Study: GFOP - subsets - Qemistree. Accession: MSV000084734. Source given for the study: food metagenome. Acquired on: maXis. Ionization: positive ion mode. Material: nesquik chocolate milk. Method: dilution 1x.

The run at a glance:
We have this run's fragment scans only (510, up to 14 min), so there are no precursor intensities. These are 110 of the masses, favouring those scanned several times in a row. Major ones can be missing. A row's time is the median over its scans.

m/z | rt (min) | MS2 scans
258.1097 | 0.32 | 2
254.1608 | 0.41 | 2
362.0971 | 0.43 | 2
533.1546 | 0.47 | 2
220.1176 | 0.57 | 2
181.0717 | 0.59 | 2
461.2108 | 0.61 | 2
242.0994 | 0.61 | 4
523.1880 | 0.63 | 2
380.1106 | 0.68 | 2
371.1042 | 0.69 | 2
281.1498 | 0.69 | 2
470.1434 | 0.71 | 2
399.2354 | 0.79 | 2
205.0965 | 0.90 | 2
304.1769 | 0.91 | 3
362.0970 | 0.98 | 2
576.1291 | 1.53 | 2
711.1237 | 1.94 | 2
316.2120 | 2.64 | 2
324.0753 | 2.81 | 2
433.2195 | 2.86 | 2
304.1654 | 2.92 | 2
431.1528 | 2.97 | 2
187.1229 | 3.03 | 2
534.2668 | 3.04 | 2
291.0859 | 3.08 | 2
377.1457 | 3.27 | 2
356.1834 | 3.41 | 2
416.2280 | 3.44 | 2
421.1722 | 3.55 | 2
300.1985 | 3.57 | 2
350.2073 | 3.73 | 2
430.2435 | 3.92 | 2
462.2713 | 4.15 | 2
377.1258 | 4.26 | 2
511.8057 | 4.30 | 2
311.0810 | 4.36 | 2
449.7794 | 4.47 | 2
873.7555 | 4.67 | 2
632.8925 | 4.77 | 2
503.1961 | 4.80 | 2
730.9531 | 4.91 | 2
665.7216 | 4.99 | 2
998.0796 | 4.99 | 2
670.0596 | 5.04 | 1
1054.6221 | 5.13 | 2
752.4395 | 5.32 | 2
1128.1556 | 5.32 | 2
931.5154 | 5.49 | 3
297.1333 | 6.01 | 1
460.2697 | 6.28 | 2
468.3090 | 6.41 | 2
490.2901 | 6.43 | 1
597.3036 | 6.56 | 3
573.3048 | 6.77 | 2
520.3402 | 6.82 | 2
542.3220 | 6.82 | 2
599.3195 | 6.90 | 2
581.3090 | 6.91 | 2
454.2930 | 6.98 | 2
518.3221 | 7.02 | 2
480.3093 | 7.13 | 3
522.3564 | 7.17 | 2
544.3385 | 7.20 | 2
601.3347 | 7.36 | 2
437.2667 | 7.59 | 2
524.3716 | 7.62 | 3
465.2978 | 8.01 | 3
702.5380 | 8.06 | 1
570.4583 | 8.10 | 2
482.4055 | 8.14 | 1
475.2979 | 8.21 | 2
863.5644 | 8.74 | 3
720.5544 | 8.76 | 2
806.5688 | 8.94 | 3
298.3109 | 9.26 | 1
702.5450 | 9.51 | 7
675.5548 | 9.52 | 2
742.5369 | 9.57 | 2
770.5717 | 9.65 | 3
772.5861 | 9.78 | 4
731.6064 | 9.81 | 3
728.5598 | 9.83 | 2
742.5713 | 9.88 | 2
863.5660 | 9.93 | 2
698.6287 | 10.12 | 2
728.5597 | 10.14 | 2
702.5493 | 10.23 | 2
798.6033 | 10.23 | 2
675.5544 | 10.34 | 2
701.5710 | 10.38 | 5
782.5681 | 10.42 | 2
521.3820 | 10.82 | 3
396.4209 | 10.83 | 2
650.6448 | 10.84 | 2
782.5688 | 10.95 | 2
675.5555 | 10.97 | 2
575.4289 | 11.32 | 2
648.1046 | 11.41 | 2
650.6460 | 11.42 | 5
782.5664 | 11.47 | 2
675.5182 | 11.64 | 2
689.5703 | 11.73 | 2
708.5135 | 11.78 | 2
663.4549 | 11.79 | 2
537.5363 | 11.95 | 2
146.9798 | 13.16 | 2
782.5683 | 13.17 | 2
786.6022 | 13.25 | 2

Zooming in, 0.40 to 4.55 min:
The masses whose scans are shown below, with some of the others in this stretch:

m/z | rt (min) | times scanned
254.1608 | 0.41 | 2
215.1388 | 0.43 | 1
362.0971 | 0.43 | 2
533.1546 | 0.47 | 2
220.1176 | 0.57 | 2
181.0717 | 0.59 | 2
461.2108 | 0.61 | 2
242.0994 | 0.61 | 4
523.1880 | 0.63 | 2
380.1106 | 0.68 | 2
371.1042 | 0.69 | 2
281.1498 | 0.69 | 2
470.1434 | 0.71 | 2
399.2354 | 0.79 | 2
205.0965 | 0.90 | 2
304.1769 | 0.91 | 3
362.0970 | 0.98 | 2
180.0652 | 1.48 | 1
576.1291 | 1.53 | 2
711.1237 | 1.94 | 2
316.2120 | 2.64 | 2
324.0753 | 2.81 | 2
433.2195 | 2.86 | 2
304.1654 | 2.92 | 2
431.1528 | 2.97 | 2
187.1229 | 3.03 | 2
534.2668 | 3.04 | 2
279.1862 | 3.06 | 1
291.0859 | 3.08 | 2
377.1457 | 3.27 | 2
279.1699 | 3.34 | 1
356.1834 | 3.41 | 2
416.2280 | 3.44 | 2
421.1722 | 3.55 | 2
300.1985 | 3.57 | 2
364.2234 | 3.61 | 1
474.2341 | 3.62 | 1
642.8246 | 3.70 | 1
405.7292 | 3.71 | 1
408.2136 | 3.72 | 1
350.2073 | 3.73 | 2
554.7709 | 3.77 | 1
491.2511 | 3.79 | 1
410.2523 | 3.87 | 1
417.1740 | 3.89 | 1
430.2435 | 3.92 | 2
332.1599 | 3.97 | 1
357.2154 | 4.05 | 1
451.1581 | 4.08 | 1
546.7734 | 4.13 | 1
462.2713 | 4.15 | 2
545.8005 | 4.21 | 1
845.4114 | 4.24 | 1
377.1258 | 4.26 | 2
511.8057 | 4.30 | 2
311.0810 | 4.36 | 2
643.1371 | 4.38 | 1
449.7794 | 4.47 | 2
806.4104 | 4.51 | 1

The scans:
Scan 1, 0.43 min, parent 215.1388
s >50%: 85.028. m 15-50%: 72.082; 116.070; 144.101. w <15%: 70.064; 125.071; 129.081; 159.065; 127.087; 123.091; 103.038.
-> Ion C10H19N2O3+, likely [M+H]+ of C10H18N2O3; structure open. Class: Carboxylic acids and derivatives.
Peak assignments:
70.064 C4H8N+
85.028 C4H5O2+
103.038 C4H7O3+
116.070 C5H10NO2+
123.091 C7H11N2+
125.071 C6H9N2O+
144.101 C7H14NO2+

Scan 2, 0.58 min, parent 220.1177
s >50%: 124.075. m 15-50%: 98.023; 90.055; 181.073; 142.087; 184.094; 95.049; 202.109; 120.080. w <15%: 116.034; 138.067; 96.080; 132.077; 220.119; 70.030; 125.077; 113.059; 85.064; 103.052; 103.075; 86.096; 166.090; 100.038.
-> C9H17NO5, [M+H]+: pantothenic acid or an isomer (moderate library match). CC(C)(CO)C(O)C(=O)NCCC(=O)O.
Peak assignments:
85.064 C5H9O+
86.096 C5H12N+
90.055 C3H8NO2+
95.049 C6H7O+
96.080 C6H10N+
98.023 C4H4NO2+
100.038 C4H6NO2+
103.075 C5H11O2+
113.059 C6H9O2+
116.034 C4H6NO3+
124.075 C7H10NO+
142.087 C7H12NO2+
220.119 C9H18NO5+ precursor

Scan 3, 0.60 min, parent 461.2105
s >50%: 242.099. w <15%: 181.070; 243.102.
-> Elutes with scan 2, and the two masses fit one molecule, C9H17NO5, as [M+H]+ there and [2M+Na]+ here. The ion is then C18H34N2NaO10+.
Peak assignments:
181.070 C6H13O6+
242.099 C9H17NNaO5+

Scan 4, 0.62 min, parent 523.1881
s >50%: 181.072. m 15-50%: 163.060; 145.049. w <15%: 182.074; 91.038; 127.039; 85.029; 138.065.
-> Small ions: 127.039 C6H7O3+, 91.038 C3H7O3+.

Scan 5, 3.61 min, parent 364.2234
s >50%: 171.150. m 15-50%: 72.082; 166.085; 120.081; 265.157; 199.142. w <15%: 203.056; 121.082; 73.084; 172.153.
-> [M+H]+ of C19H29N3O4; probably Val-Val-Phe, CC(C)C(N)C(=O)NC(C(=O)NC(Cc1ccccc1)C(=O)O)C(C)C or a near isomer. Class: Polypeptides.
Peak assignments:
72.082 C4H10N+
120.081 C8H10N+
166.085 C9H12NO2+
171.150 C9H19N2O+
265.157 C17H19N3+•

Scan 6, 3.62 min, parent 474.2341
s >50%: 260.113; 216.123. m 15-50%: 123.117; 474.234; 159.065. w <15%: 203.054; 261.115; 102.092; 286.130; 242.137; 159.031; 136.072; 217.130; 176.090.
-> Best ion formula, uncertain: C22H36NO10+.
Peak assignments:
102.092 C5H12NO+
123.117 C9H15+
159.065 C7H11O4+
176.090 C7H14NO4+
203.054 C8H11O6+
216.123 C10H18NO4+
242.137 C12H20NO4+
260.113 C11H18NO6+
286.130 C13H20NO6+
474.234 C22H36NO10+ precursor

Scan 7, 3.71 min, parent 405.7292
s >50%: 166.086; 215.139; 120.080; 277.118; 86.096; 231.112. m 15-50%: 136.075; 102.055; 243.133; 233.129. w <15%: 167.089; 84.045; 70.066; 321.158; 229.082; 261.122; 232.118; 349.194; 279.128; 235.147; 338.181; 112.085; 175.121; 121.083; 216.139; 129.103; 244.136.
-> Small ions: 102.055 C4H8NO2+, 86.096 C5H12N+, 84.045 C4H6NO+, 70.066 C4H8N+.

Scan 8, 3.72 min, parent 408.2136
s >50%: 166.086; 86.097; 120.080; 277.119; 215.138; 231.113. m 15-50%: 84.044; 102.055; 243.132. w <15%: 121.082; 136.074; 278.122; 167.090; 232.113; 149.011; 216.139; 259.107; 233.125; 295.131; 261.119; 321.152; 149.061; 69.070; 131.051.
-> Ion C20H30N3O6+, likely [M+H]+ of C20H29N3O6; structure open.
Structure candidates for C20H29N3O6 [M+H]+, most likely first:
Ile-Glu-Phe, CCC(C)C(N)C(=O)NC(CCC(=O)O)C(=O)NC(Cc1ccccc1)C(=O)O, p=0.17
Leu-Glu-Phe, CC(C)CC(N)C(=O)NC(CCC(=O)O)C(=O)NC(Cc1ccccc1)C(=O)O, p=0.13
other, p=0.70
Peak assignments:
69.070 C5H9+
84.044 C4H6NO+
86.097 C5H12N+
102.055 C4H8NO2+
120.080 C8H10N+
136.074 C8H10NO+
166.086 C9H12NO2+
215.138 C10H19N2O3+
231.113 C13H15N2O2+
243.132 C11H19N2O4+
259.107 C14H15N2O3+
277.119 C14H17N2O4+
295.131 C19H19O3+

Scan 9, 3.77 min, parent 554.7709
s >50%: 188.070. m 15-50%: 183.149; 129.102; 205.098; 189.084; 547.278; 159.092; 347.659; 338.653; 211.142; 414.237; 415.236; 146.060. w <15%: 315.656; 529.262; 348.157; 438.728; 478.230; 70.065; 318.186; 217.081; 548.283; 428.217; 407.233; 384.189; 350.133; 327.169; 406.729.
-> Small ions: 70.065 C4H8N+.

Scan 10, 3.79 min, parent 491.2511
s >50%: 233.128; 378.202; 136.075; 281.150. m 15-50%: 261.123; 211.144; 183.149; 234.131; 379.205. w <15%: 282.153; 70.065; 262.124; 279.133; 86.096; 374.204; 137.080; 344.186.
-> Small ions: 86.096 C5H12N+, 70.065 C4H8N+.

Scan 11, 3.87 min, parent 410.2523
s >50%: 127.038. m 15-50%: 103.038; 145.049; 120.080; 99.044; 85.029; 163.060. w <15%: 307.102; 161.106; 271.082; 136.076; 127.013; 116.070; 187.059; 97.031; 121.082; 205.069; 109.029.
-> Tentative formulas, best first: C22H36NO6+ 0.35. Small ions: 136.076 C8H10NO+, 120.080 C8H10N+, 116.070 C5H10NO2+, 103.038 C4H7O3+, 99.044 C5H7O2+, 85.029 C4H5O2+.

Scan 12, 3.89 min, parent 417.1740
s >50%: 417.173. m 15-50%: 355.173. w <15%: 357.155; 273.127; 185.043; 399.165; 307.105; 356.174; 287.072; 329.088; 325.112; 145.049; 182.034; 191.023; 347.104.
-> [M+Na]+ of C17H30O10; probably CCCC(C)OC1OC(COC(=O)CC(C)(O)CC(=O)O)C(O)C(O)C1O or a near isomer.
Peak assignments:
145.049 C6H9O4+
185.043 C8H9O5+
287.072 C10H16NaO8+
325.112 C12H21O10+
355.173 C16H28NaO7+
357.155 C17H25O8+
417.173 C17H30NaO10+ precursor

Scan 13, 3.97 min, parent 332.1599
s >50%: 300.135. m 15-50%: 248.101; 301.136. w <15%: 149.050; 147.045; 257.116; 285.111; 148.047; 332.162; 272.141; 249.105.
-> Best ion formula, uncertain: C17H22N3O4+.
Peak assignments:
147.045 C9H7O2+
248.101 C12H14N3O3+
257.116 C16H17O3+
300.135 C16H18N3O3+
332.162 C17H22N3O4+ precursor

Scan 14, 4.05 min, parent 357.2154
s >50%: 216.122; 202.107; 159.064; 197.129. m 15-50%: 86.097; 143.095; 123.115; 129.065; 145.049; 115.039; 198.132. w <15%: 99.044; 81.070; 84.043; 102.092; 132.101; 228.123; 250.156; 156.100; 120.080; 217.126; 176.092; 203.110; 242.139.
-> Likely magnesium adduct ion: MgC17H34N2O2Cl+.

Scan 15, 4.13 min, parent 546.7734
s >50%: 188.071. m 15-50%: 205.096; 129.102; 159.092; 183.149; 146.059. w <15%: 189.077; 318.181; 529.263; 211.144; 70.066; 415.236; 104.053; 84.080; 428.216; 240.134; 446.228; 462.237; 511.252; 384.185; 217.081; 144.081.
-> Small ions: 84.080 C5H10N+, 70.066 C4H8N+.

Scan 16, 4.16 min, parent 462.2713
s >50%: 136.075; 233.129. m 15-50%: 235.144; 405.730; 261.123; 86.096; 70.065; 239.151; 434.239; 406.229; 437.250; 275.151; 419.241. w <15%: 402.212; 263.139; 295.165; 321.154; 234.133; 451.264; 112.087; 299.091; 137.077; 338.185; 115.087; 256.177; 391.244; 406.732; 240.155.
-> Mass differences fit C2H4 to 434.239. Small ions: 115.087 C5H11N2O+, 86.096 C5H12N+, 70.065 C4H8N+.

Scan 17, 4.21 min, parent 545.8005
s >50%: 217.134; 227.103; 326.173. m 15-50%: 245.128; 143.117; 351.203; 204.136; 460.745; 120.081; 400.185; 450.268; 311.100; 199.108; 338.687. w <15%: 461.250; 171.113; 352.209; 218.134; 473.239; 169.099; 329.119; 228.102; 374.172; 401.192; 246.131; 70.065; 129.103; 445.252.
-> Small ions: 129.103 C6H13N2O+, 120.081 C8H10N+, 70.065 C4H8N+.

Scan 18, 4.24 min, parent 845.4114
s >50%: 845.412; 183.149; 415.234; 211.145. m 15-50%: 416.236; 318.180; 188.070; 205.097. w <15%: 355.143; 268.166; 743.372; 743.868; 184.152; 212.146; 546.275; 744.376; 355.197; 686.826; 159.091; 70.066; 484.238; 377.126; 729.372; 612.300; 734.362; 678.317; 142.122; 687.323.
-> Small ions: 159.091 C10H11N2+, 70.066 C4H8N+.

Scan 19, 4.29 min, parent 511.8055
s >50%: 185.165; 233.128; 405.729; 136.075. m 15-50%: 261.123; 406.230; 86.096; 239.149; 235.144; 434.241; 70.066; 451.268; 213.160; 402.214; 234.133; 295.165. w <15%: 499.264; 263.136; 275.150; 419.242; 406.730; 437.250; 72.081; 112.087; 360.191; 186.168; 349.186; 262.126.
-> Small ions: 86.096 C5H12N+, 72.081 C4H10N+, 70.066 C4H8N+.

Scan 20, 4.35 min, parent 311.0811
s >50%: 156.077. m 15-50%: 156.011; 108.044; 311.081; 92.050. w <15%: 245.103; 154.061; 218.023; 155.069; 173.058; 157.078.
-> Likely Sulfadimethoxine, COc1cc(NS(=O)(=O)c2ccc(N)cc2)nc(OC)n1 (C12H14N4O4S, [M+H]+). Class: Benzene and substituted derivatives.
Structure candidates for C12H14N4O4S [M+H]+, most likely first:
Sulfadimethoxine, COc1cc(NS(=O)(=O)c2ccc(N)cc2)nc(OC)n1, p=0.79
sulphamoprine, COc1cc(OC)nc(NS(=O)(=O)c2ccc(N)cc2)n1, p=0.09
Sulfadoxine, COc1ncnc(NS(=O)(=O)c2ccc(N)cc2)c1OC, p=0.05
other, p=0.07
Peak assignments:
92.050 C6H6N+
108.044 C6H6NO+
154.061 C6H8N3O2+
156.011 C6H6NO2S+
156.077 C6H10N3O2+
218.023 C6H8N3O4S+
245.103 C12H13N4O2+
311.081 C12H15N4O4S+ precursor

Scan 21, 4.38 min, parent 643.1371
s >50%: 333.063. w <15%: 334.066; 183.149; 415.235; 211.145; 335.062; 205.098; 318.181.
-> Appears at about the same time as scan 20, and the two masses fit one molecule, C12H14N4O4S, as [M+H]+ there and [2M+Na]+ here. So this ion is probably C24H28N8NaO8S2+.
Peak assignments:
183.149 C10H19N2O+
415.235 C23H27N8+

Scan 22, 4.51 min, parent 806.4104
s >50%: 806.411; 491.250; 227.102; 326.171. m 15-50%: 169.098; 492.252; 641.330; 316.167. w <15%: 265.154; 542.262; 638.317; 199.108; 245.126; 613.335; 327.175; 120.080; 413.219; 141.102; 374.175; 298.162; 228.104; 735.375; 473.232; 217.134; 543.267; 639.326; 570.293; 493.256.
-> [M+H]+ of C41H55N7O10; probably CC(N)C(=O)N1CCCC1C(=O)NC(Cc1ccccc1)C(=O)N1CCCC1C(=O)NC(CCC(=O)O)C(=O)NC(C(=O)NC(Cc1ccccc1)C(=O)O)C(C)C or a near isomer. Class: Carboxylic acids and derivatives.
Peak assignments:
120.080 C8H10N+
141.102 C7H13N2O+
169.098 C8H13N2O2+
199.108 C9H15N2O3+
217.134 C13H17N2O+
265.154 C14H21N2O3+
806.411 C41H56N7O10+ precursor

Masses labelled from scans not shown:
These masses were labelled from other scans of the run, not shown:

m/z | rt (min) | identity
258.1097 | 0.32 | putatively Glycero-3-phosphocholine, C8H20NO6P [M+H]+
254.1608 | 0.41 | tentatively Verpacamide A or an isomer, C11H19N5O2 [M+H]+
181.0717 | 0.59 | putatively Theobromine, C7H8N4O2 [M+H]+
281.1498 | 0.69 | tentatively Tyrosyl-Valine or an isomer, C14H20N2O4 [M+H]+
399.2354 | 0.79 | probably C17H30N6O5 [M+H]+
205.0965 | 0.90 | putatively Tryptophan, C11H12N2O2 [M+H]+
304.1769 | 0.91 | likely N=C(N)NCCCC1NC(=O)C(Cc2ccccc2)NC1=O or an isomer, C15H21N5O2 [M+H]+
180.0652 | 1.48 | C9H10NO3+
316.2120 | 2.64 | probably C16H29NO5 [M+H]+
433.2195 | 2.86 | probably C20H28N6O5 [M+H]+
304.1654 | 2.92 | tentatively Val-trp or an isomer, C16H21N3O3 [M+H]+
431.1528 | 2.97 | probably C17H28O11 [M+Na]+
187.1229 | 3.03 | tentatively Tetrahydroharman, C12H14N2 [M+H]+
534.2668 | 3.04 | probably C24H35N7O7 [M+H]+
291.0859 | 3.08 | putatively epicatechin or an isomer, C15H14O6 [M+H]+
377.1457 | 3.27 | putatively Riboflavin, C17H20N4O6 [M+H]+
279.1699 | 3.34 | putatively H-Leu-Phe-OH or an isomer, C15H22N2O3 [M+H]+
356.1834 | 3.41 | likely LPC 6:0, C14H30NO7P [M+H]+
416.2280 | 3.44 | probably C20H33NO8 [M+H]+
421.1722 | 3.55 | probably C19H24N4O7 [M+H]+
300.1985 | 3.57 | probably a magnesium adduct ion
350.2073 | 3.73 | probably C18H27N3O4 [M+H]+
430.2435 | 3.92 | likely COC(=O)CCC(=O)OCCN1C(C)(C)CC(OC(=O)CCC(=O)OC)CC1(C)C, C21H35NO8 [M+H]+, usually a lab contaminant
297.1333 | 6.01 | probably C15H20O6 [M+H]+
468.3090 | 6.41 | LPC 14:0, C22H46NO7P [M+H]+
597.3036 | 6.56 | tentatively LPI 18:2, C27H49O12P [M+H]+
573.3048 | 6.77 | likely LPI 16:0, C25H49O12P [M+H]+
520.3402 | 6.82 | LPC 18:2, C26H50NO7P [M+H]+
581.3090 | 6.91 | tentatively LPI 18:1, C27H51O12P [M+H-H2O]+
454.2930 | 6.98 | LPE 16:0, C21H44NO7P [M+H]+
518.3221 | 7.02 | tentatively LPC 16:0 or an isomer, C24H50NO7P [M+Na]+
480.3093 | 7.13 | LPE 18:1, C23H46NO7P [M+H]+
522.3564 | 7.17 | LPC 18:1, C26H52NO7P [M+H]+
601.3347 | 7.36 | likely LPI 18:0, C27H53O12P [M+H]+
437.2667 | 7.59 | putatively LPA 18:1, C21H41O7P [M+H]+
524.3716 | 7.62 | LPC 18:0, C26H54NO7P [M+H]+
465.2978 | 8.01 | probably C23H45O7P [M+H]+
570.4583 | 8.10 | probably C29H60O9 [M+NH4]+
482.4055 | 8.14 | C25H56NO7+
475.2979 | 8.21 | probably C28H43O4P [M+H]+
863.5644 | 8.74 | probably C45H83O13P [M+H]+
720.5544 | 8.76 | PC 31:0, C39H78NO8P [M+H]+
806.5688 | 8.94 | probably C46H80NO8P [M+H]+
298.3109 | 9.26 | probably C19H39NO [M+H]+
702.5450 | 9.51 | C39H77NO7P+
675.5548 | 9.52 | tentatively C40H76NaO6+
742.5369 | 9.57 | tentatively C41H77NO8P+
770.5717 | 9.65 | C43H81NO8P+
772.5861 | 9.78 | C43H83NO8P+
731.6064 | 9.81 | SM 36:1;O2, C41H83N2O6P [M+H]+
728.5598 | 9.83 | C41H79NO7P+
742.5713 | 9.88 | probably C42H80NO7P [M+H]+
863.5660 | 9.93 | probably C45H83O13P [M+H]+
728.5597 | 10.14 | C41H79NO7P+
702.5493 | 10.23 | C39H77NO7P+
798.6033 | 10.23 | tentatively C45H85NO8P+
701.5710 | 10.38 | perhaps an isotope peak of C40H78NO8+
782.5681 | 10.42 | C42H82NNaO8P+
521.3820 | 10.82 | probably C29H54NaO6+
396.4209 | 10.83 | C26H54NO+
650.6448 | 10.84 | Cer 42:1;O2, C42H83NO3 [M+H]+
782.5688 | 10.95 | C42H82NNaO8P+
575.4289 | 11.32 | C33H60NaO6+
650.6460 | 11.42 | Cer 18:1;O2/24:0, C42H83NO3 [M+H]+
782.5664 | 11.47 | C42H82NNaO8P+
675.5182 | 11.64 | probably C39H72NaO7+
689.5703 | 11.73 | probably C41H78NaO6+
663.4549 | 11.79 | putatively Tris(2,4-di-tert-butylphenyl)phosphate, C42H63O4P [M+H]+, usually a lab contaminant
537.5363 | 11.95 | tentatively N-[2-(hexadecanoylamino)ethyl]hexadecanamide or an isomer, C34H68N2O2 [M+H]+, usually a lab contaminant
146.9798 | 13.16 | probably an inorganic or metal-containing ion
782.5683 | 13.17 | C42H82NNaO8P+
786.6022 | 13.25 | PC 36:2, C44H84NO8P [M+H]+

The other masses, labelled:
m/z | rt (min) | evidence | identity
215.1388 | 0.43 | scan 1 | probably C10H18N2O3 [M+H]+
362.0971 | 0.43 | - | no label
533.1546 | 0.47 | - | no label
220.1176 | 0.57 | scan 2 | tentatively pantothenic acid or an isomer, C9H17NO5 [M+H]+
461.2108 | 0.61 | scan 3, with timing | probably [2M+Na]+ of the molecule that gives 220.1176 (tentatively pantothenic acid or an isomer)
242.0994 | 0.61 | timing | probably [M+Na]+ of the molecule that gives 220.1176 (tentatively pantothenic acid or an isomer)
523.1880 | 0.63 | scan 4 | no label
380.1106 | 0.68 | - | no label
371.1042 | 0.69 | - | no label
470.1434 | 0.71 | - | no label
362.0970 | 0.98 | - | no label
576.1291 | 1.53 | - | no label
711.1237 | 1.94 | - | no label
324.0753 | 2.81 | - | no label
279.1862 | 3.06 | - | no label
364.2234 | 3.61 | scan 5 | likely Val-Val-Phe or an isomer, C19H29N3O4 [M+H]+
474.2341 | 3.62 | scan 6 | tentatively C22H36NO10+
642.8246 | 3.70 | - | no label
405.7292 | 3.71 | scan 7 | no label
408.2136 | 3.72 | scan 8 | probably C20H29N3O6 [M+H]+
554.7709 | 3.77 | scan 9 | no label
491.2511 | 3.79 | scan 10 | no label
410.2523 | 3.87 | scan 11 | no label
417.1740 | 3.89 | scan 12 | likely CCCC(C)OC1OC(COC(=O)CC(C)(O)CC(=O)O)C(O)C(O)C1O or an isomer, C17H30O10 [M+Na]+
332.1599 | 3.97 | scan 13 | tentatively C17H22N3O4+
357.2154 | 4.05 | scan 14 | probably a magnesium adduct ion
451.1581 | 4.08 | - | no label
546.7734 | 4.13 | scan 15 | no label
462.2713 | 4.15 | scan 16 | no label
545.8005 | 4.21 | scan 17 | no label
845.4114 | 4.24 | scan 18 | no label
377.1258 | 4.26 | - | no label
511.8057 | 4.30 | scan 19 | no label
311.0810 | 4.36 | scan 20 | likely Sulfadimethoxine, C12H14N4O4S [M+H]+, often an added standard
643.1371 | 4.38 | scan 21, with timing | probably [2M+Na]+ of the molecule that gives 311.0810 (likely Sulfadimethoxine), often an added standard
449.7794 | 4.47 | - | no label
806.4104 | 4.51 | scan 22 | likely CC(N)C(=O)N1CCCC1C(=O)NC(Cc1ccccc1)C(=O)N1CCCC1C(=O)NC(CCC(=O)O)C(=O)NC(C(=O)NC(Cc1ccccc1)C(=O)O)C(C)C or an isomer, C41H55N7O10 [M+H]+
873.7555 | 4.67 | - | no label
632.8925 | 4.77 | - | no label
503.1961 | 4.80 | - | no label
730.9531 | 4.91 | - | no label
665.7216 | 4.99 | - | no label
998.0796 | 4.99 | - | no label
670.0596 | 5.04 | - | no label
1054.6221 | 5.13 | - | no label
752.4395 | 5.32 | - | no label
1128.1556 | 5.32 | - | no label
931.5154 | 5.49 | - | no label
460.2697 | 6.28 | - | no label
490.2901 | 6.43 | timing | probably [M+Na]+ of the molecule that gives 468.3090 (LPC 14:0)
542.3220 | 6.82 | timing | probably [M+Na]+ of the molecule that gives 520.3402 (LPC 18:2)
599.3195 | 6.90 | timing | probably [M+H]+ of the molecule that gives 581.3090 (tentatively LPI 18:1)
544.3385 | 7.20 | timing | probably [M+Na]+ of the molecule that gives 522.3564 (LPC 18:1)
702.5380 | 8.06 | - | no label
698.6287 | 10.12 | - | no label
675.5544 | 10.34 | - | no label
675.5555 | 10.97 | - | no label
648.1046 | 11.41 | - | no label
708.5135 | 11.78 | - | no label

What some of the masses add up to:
- At 0.57 min, 3 masses probably come from one molecule, tentatively pantothenic acid or an isomer (C9H17NO5): 220.1176 [M+H]+, 242.0994 [M+Na]+ and 461.2108 [2M+Na]+.
- At 4.36 min, 2 masses probably come from one molecule, likely Sulfadimethoxine (C12H14N4O4S), often an added standard: 311.0810 [M+H]+ and 643.1371 [2M+Na]+.
- At 6.41 min, 2 masses probably come from one molecule, LPC 14:0 (C22H46NO7P): 468.3090 [M+H]+ and 490.2901 [M+Na]+.
- At 6.82 min, 2 masses probably come from one molecule, LPC 18:2 (C26H50NO7P): 520.3402 [M+H]+ and 542.3220 [M+Na]+.
- At 6.91 min, 2 masses probably come from one molecule, tentatively LPI 18:1 (C27H51O12P): 581.3090 [M+H-H2O]+ and 599.3195 [M+H]+.
- At 7.17 min, 2 masses probably come from one molecule, LPC 18:1 (C26H52NO7P): 522.3564 [M+H]+ and 544.3385 [M+Na]+.